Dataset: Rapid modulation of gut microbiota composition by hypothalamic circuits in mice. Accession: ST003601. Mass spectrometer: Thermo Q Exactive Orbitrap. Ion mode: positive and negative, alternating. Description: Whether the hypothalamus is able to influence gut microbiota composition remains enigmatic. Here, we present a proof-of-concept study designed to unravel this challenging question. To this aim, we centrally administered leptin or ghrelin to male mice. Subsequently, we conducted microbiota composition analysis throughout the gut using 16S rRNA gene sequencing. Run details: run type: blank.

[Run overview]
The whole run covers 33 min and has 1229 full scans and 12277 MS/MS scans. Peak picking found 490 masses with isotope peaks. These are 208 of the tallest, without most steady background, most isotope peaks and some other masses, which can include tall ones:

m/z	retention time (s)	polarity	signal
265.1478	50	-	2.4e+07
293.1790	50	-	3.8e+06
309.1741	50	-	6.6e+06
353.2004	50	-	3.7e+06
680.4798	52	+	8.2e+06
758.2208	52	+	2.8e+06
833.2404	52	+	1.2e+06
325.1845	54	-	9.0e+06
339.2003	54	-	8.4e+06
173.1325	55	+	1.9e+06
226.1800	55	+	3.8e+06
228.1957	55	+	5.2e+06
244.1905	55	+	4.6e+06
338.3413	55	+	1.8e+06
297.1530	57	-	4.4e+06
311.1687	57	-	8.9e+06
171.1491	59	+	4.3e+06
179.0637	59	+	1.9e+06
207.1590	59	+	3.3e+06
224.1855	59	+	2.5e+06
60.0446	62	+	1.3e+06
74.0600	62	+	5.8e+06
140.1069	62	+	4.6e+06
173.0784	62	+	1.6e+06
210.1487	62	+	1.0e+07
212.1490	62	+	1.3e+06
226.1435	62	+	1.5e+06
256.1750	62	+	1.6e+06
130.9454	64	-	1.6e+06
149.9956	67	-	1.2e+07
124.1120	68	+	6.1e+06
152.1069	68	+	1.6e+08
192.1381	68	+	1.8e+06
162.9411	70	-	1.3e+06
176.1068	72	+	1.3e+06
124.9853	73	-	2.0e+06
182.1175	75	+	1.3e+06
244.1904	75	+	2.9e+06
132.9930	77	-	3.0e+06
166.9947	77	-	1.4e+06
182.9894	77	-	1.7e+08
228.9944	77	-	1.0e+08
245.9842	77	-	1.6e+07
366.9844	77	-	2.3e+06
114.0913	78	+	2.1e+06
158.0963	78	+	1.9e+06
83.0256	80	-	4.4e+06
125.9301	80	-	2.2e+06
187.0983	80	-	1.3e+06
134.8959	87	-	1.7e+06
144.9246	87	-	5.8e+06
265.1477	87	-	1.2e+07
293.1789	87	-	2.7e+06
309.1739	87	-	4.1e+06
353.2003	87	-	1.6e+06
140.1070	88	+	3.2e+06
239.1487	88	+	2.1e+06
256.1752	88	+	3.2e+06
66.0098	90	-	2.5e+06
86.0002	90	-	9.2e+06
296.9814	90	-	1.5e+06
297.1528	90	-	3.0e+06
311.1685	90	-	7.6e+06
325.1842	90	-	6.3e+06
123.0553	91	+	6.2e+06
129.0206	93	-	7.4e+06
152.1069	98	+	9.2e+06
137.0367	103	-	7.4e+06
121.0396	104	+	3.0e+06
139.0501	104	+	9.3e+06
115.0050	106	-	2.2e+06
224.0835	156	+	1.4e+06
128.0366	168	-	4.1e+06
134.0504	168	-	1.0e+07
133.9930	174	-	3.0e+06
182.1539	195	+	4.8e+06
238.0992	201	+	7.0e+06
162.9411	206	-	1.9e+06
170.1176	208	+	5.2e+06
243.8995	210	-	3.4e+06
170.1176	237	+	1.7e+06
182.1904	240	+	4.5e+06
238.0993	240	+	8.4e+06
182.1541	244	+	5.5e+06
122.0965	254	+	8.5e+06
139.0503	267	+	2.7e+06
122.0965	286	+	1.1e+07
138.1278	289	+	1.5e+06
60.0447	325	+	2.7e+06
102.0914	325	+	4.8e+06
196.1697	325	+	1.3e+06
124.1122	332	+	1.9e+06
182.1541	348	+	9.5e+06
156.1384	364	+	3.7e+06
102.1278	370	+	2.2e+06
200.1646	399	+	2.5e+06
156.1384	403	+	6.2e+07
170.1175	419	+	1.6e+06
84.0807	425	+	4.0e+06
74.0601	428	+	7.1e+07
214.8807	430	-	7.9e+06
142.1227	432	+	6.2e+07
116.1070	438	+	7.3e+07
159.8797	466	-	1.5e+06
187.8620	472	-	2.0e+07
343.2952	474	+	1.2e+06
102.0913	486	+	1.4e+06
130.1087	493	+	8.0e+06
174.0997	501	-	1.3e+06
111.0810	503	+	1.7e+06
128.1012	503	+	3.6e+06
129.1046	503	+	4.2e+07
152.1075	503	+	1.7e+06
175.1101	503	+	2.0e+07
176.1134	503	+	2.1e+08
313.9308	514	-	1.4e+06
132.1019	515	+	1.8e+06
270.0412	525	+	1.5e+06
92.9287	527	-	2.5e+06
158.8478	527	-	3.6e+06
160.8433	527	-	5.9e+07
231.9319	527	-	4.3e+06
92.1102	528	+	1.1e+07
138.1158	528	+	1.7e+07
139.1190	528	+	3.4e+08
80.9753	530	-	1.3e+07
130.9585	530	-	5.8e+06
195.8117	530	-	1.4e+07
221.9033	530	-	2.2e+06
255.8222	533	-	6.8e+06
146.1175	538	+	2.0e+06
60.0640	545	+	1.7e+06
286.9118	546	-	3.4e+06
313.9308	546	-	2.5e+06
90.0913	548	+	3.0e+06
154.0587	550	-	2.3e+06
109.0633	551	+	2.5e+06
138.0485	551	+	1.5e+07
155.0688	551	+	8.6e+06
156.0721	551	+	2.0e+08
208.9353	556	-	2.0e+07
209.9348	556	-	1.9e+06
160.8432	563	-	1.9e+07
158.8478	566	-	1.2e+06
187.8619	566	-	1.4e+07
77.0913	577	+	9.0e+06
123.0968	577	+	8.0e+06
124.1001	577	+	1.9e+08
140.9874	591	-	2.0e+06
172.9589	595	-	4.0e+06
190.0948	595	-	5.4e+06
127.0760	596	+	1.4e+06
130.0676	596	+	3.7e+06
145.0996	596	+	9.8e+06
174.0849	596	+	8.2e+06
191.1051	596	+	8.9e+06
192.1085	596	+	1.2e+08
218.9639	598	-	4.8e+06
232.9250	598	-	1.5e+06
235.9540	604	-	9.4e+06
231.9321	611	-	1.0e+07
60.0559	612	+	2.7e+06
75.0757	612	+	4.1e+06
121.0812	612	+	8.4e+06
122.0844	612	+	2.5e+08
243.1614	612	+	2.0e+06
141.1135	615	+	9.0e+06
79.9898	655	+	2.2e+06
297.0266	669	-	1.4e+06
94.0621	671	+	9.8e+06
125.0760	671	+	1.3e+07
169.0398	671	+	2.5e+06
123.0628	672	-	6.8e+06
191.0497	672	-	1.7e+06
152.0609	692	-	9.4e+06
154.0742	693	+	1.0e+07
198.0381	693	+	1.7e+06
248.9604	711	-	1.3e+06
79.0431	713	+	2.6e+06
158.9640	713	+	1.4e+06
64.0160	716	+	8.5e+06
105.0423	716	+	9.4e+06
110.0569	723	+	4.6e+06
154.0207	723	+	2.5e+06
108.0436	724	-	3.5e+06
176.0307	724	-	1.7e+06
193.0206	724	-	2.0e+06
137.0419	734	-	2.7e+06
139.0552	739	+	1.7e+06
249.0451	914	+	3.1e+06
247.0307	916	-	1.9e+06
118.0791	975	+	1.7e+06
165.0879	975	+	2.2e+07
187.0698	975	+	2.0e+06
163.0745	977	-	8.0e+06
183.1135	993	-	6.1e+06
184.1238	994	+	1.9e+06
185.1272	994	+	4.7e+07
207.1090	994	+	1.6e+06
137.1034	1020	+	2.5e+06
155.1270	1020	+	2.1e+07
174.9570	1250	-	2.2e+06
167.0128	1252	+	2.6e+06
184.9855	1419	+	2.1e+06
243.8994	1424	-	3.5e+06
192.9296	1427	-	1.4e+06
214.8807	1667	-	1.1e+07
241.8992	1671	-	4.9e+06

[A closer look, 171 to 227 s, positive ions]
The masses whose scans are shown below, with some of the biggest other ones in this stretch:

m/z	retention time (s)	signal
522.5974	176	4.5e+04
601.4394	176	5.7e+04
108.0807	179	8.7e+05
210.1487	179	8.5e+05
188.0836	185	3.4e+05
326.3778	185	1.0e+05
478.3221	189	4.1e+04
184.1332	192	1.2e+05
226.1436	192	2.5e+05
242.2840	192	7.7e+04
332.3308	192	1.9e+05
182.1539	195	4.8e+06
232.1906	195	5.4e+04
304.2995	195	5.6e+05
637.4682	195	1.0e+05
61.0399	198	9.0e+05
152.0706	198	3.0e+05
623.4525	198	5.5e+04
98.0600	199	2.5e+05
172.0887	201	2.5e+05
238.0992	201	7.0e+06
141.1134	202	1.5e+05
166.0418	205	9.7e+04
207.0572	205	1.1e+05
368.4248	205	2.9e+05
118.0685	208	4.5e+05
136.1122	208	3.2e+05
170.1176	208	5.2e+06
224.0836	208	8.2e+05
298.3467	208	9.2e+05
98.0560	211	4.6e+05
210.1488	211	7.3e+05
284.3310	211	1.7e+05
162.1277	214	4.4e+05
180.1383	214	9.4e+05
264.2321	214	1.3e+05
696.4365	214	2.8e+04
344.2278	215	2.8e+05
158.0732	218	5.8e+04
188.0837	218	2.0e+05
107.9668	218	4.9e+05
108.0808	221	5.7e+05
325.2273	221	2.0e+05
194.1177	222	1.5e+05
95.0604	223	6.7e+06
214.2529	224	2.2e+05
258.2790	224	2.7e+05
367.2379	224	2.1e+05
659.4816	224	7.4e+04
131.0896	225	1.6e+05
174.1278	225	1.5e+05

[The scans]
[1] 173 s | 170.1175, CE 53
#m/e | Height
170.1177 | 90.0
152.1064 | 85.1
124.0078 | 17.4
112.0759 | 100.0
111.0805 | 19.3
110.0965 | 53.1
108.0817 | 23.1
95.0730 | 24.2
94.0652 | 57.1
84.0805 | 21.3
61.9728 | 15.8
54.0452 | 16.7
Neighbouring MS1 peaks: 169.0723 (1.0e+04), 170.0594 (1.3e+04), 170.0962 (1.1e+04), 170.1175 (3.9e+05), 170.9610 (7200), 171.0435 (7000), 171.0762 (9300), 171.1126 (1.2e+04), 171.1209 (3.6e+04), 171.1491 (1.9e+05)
Fragment formulas: 152.1064 C9H14NO+, 112.0759 C6H10NO+. C9H16NO2+; most likely C9H15NO2 as [M+H]+. No structure assigned. Confidence 0.77.

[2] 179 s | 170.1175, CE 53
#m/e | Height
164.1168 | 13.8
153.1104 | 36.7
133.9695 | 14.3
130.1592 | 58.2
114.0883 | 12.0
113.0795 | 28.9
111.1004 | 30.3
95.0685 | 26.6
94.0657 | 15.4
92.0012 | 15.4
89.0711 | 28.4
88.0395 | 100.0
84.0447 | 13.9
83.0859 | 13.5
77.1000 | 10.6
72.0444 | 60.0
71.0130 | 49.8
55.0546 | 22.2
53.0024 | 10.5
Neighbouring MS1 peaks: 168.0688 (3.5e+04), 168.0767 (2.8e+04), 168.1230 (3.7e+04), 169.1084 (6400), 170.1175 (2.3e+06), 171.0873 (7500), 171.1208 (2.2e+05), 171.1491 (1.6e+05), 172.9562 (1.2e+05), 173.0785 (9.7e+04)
Fragments: 88.0395 C3H6NO2+, 72.0444 C3H6NO+. C9H16NO2+; most likely C9H15NO2 as [M+H]+. No structure assigned. Confidence 0.73.

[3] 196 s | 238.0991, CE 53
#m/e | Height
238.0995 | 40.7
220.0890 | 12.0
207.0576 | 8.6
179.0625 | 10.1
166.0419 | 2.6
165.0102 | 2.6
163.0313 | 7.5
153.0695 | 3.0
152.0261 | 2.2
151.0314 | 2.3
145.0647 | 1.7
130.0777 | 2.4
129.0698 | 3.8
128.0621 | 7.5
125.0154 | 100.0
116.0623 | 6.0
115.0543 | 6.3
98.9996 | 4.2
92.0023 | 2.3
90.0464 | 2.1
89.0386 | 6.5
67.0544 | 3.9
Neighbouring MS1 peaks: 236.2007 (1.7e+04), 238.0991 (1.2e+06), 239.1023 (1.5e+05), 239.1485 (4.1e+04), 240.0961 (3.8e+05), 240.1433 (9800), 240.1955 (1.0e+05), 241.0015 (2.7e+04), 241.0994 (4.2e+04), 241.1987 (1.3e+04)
Fragments: 220.0890 C13H15ClN+, 125.0154 C7H6Cl+. [M+H]+, C13H16ClNO, CNC1(c2ccccc2Cl)CCCCC1=O, Ketamine [level 2] Regioisomers cannot be ruled out by MS2. Belongs to Benzenoids > Benzene and substituted derivatives.

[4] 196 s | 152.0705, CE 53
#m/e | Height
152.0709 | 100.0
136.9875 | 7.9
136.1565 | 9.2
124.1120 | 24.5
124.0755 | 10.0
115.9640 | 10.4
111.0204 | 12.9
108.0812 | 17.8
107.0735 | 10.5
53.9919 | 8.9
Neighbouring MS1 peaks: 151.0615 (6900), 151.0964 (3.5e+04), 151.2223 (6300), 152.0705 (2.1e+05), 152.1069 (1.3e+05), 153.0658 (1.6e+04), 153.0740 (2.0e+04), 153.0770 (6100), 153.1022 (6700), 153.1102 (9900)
Assigned ions: 124.0755 C7H10NO+, 108.0812 C7H10N+. Ion formula probably C8H10NO2+.

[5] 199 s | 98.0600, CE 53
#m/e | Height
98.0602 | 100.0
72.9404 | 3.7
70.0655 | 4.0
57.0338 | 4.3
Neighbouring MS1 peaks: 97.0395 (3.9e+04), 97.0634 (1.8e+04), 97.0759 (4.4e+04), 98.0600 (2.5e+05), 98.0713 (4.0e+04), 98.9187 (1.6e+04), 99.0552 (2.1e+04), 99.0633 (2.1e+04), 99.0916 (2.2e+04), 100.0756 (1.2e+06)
Fragment formulas: 70.0655 C4H8N+, 57.0338 C3H5O+. Composition C5H8NO+; not identified further. Confidence 0.98.

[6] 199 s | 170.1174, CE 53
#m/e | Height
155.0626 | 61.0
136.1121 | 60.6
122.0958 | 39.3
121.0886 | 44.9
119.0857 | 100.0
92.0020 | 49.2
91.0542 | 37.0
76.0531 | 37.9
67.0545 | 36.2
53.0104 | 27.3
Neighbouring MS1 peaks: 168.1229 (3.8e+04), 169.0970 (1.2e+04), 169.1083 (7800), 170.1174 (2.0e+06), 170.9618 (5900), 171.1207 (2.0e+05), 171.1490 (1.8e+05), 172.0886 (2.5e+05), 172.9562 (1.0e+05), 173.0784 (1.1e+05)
Peaks explained: 122.0958 C8H12N+, 91.0542 C7H7+, 67.0545 C5H7+. Ion formula probably C9H16NO2+.

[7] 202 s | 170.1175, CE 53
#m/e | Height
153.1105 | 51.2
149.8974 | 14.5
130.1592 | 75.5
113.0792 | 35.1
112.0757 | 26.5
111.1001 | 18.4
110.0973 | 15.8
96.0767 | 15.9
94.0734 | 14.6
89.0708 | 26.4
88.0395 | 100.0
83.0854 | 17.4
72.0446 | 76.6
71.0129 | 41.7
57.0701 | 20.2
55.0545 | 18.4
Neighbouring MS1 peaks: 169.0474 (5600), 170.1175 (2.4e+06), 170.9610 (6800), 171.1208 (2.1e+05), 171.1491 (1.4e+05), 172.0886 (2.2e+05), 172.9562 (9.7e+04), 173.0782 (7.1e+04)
Fragments: 88.0395 C3H6NO2+, 72.0446 C3H6NO+. C9H16NO2+; most likely C9H15NO2 as [M+H]+. No structure assigned. Confidence 0.73.

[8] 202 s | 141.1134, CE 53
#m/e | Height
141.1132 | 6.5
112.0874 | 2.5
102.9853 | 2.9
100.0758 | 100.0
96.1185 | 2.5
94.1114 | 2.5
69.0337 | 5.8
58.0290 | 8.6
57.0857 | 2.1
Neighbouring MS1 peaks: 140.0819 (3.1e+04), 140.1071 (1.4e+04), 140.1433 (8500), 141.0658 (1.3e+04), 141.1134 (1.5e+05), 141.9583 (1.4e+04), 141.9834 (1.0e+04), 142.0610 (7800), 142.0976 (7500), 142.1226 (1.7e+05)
Ion formula probably C6H13N4+. This spectrum alone may not be enough to confirm it.

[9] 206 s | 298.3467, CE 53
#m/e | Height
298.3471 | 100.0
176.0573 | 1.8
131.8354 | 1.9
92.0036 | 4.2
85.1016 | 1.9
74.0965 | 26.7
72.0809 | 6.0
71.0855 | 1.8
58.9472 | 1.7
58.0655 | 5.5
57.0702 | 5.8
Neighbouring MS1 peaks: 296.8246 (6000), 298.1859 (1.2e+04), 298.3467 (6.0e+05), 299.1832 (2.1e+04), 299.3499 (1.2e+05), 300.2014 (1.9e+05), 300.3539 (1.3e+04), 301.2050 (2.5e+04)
Fragment formulas: 85.1016 C6H13+, 74.0965 C4H12N+, 72.0809 C4H10N+, 71.0855 C5H11+, 58.0655 C3H8N+, 57.0702 C4H9+. Composition C20H44N+; not identified further. Confidence 1.00. Likely class: Organonitrogen compounds.

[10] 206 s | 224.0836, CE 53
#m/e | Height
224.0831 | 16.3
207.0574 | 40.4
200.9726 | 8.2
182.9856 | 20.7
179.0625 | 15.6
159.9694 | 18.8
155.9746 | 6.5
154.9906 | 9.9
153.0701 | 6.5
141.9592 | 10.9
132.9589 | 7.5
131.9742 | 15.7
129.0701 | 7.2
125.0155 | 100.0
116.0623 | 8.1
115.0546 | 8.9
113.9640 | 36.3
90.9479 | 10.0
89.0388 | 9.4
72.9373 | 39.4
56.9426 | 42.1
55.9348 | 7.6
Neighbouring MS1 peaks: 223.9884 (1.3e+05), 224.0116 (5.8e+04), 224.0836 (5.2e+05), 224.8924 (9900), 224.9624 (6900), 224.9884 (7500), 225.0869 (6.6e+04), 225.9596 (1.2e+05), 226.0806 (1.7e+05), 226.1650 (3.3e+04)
Fragment formulas: 207.0574 C12H12ClO+, 179.0625 C11H12Cl+, 129.0701 C10H9+, 125.0155 C7H6Cl+, 115.0546 C9H7+, 89.0388 C7H5+. Composition C12H15ClNO+; not identified further. Much of the strong signal is not assigned to this ion.

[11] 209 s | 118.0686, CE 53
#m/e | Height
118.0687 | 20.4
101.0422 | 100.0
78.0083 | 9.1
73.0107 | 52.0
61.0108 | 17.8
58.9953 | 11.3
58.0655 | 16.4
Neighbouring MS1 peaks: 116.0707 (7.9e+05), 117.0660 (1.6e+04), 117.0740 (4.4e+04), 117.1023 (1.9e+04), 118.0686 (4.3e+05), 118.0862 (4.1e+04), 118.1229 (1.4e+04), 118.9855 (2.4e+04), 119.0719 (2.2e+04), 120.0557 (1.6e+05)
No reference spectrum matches. Candidate ion formulas, none certain: C5H12NS+ 0.90. If right, neutral C5H11NS, [M+H]+. Assuming C5H12NS+: fragments: 101.0422 C5H9S+, 73.0107 C3H5S+, 61.0108 C2H5S+, 58.0655 C3H8N+. Mass differences fit NH3 to 101.0422, C2H7N to 73.0107, C3H9N to 58.9953.

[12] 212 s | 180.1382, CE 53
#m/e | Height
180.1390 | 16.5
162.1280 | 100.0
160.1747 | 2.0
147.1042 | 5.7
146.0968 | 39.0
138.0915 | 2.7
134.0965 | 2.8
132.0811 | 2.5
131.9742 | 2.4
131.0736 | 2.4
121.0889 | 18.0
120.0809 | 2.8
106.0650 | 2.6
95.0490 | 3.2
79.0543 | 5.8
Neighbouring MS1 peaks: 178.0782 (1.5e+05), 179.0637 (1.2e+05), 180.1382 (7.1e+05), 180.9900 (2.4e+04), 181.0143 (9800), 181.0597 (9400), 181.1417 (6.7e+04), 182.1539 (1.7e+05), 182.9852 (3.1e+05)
Peaks explained: 162.1280 C11H16N+, 146.0968 C10H12N+, 79.0543 C6H7+. Composition C11H18NO+; not identified further. Confidence 1.00.

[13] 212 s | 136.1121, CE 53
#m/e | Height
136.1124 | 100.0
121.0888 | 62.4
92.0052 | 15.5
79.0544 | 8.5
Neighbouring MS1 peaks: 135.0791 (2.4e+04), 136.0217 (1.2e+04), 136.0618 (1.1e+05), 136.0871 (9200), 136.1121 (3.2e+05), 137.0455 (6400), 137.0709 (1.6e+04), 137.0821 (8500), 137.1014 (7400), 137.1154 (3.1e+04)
Composition C9H14N+; not identified further. Confidence 1.00.

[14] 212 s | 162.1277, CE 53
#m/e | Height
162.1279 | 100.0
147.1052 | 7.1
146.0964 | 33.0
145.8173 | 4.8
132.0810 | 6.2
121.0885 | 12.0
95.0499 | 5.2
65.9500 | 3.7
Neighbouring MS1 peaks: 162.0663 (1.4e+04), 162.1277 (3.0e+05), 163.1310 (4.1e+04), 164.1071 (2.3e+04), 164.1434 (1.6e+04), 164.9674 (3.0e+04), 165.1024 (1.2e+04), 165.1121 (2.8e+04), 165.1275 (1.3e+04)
Appears at about the same time as scan 12, whose fragments include this mass, so it may be a piece formed before the scan. From this scan alone: Assigned product ions: 146.0964 C10H12N+, 132.0810 C9H10N+. Composition C11H16N+; not identified further. Confidence 0.99.

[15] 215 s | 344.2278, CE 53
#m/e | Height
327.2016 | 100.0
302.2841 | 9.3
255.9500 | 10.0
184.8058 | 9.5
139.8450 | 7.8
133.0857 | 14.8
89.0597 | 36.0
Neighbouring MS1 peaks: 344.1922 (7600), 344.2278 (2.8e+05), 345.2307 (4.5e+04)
Peaks explained: 327.2016 C14H31O8+, 133.0857 C6H13O3+, 89.0597 C4H9O2+. [M+NH4]+ of C14H30O8: heptaethylene glycol, OCCOCCOCCOCCOCCOCCOCCO, or an isomer much like it. Confidence 0.93. Likely class: Organooxygen compounds.
Candidates for C14H30O8 [M+NH4]+, with the chance of each: heptaethylene glycol, OCCOCCOCCOCCOCCOCCOCCO: 46% | something else: 54%

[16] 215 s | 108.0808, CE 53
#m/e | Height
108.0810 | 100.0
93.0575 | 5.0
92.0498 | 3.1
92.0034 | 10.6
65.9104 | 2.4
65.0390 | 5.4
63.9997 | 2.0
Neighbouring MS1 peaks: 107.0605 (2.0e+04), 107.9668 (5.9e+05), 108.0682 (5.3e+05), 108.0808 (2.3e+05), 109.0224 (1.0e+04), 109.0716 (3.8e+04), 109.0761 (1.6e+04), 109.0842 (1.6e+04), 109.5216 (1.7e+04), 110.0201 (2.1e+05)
Assigned ions: 92.0498 C6H6N+, 65.0390 C5H5+. C7H10N+; most likely C7H9N as [M+H]+. No structure assigned. The spectrum may be mixed.

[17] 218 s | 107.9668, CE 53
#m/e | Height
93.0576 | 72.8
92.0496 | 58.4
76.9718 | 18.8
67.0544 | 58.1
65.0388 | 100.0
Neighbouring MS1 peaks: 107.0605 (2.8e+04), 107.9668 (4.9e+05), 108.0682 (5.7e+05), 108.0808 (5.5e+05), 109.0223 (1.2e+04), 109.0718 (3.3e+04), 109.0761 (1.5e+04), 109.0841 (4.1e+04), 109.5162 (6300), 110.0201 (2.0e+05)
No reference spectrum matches. Formula: undetermined. The spectrum may be mixed.

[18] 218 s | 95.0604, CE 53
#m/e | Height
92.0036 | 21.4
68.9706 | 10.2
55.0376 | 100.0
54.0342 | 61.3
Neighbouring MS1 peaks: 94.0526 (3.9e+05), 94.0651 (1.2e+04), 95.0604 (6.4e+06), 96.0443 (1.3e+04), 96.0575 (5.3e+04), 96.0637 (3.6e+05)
Composition C5H7N2+; not identified further. Much of the strong signal is not assigned to this ion.

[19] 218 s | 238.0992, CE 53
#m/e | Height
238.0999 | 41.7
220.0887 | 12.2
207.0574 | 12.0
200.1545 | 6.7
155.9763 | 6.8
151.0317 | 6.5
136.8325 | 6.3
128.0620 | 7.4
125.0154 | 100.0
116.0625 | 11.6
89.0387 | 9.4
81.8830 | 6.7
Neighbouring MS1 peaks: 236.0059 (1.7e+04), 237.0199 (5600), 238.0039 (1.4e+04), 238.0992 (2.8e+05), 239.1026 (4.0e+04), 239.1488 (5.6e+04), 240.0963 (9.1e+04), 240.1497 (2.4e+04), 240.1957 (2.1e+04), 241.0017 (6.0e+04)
Fragments: 220.0887 C13H15ClN+, 207.0574 C12H12ClO+, 151.0317 C9H8Cl+, 125.0154 C7H6Cl+, 89.0387 C7H5+. Likely Ketamine, CNC1(c2ccccc2Cl)CCCCC1=O (C13H16ClNO, [M+H]+). Confidence 0.86.
Candidates for C13H16ClNO [M+H]+, with the chance of each: Ketamine, CNC1(c2ccccc2Cl)CCCCC1=O: 86% | 2-(4-chlorophenyl)-2-(methylamino)cyclohexan-1-one, CNC1(c2ccc(Cl)cc2)CCCCC1=O: 4% | something else: 10%

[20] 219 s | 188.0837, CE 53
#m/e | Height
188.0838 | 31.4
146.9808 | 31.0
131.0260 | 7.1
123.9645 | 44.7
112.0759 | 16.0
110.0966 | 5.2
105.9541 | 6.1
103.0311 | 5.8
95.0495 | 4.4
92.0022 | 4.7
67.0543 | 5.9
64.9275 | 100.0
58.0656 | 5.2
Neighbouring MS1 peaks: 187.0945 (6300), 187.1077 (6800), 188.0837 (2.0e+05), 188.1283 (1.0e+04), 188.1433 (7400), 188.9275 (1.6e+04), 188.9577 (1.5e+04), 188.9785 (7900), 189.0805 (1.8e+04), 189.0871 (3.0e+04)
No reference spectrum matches. Formula: undetermined.

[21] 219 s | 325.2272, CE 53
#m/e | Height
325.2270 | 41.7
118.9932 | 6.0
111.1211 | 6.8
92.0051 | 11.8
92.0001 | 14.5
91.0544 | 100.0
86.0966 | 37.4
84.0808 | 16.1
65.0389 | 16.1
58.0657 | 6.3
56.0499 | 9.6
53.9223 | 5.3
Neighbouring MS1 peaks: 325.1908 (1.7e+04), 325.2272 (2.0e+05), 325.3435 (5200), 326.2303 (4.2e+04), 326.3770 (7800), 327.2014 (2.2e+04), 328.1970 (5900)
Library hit: Denatonium; C21H29N2O; [M]+; CC[N+](CC)(CC(=O)Nc1c(C)cccc1C)Cc1ccccc1.

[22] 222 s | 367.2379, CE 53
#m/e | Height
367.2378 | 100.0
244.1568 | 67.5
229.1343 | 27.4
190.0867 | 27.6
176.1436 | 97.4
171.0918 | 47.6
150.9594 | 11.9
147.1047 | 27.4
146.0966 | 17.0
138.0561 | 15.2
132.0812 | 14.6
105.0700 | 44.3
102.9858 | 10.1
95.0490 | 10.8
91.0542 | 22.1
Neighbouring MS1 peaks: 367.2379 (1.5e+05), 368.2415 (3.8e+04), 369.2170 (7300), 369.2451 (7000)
Assigned product ions: 176.1436 C12H18N+, 171.0918 C11H11N2+. C23H31N2O2+; most likely C23H30N2O2 as [M+H]+. No structure assigned. Confidence 0.81.
Candidates for C23H30N2O2 [M+H]+, with the chance of each: 2-Benzyl-2-dimethylamino-1-(4-morpholinophenyl)-1-butanone, CCC(Cc1ccccc1)(C(=O)c1ccc(N2CCOCC2)cc1)N(C)C: 25% | something else: 75%

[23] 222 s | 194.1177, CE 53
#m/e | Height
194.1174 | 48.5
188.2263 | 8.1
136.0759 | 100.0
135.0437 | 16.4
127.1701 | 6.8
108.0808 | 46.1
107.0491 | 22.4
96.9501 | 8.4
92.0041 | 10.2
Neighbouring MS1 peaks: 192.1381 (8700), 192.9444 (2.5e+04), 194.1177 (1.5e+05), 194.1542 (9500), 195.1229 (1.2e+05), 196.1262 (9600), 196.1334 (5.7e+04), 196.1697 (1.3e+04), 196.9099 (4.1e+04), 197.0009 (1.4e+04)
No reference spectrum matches. Formula: undetermined. Mass differences fit C3H9N to 135.0437.

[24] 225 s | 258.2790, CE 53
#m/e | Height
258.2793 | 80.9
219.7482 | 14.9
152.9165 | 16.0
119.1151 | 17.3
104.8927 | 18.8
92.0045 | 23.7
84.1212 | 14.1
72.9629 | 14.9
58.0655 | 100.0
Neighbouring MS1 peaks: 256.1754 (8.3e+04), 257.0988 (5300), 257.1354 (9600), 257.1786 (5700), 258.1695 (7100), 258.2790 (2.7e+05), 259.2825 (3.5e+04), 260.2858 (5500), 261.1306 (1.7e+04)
Ion formula probably C16H36NO+.

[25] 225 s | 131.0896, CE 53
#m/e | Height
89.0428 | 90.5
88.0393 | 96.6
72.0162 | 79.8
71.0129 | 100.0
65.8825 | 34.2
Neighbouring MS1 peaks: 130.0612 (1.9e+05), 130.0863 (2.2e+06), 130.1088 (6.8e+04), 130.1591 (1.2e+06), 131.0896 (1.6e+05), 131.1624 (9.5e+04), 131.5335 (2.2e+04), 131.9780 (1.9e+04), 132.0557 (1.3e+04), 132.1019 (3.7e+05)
Composition C6H12NO2+; not identified further. The selected precursor is its M+1 isotope peak. The spectrum may be mixed.

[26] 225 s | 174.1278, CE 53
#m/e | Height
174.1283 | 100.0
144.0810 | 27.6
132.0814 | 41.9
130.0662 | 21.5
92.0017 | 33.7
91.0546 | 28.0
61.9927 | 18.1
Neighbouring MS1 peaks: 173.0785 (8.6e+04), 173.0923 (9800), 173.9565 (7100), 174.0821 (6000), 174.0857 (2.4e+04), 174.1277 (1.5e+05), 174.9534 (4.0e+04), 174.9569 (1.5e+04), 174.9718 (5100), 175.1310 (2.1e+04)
Fragments: 144.0810 C10H10N+, 132.0814 C9H10N+, 91.0546 C7H7+. Composition C12H16N+; not identified further. Confidence 1.00.

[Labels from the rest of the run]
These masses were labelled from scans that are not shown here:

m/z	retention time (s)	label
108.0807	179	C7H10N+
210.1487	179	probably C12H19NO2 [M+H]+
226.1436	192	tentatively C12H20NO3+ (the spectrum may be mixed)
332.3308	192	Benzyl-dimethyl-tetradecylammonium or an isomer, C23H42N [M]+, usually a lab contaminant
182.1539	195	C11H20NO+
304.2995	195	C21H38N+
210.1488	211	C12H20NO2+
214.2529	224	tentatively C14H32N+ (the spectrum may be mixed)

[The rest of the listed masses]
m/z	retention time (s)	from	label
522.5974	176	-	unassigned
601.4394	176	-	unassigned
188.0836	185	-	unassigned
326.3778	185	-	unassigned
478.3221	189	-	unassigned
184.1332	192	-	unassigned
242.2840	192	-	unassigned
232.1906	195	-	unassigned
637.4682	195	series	likely a PEG-type polymer or detergent, in a series 44.026 Da apart in neutral mass
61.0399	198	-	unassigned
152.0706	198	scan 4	tentatively C8H10NO2+
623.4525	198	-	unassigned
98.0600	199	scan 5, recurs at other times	C5H8NO+ (perhaps background, or a peak's tail)
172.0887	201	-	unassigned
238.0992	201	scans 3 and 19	putatively Ketamine, C13H16ClNO [M+H]+
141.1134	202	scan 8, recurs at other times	tentatively C6H13N4+ (perhaps background, or a peak's tail)
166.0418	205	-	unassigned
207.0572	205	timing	probably an in-source fragment of the molecule that gives 224.0836 (C12H15ClNO+)
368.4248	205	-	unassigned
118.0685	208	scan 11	unassigned
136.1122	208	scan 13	C9H14N+
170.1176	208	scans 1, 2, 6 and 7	probably C9H15NO2 [M+H]+
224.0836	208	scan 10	probably C12H15ClNO+ (the spectrum may be mixed)
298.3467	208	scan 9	C20H44N+
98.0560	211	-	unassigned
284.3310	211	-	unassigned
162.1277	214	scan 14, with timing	C11H16N+, probably an in-source fragment of the molecule that gives 180.1383 (C11H18NO+)
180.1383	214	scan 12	C11H18NO+
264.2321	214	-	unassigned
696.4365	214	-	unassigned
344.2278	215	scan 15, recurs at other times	heptaethylene glycol or an isomer, C14H30O8 [M+NH4]+, usually a lab contaminant (perhaps background, or a peak's tail)
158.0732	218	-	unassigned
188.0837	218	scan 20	unassigned
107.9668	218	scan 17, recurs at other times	unassigned (perhaps background, or a peak's tail)
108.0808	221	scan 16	probably C7H9N [M+H]+ (the spectrum may be mixed)
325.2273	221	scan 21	putatively Denatonium, C21H29N2O [M]+, usually a lab contaminant
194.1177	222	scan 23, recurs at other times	unassigned (perhaps background, or a peak's tail)
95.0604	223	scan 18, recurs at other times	probably C5H7N2+ (the spectrum may be mixed) (perhaps background, or a peak's tail)
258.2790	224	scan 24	tentatively C16H36NO+
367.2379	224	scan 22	probably C23H30N2O2 [M+H]+
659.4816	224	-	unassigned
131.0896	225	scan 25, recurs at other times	perhaps an isotope peak of C6H12NO2+ (perhaps background, or a peak's tail)
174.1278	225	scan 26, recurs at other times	C12H16N+ (perhaps background, or a peak's tail)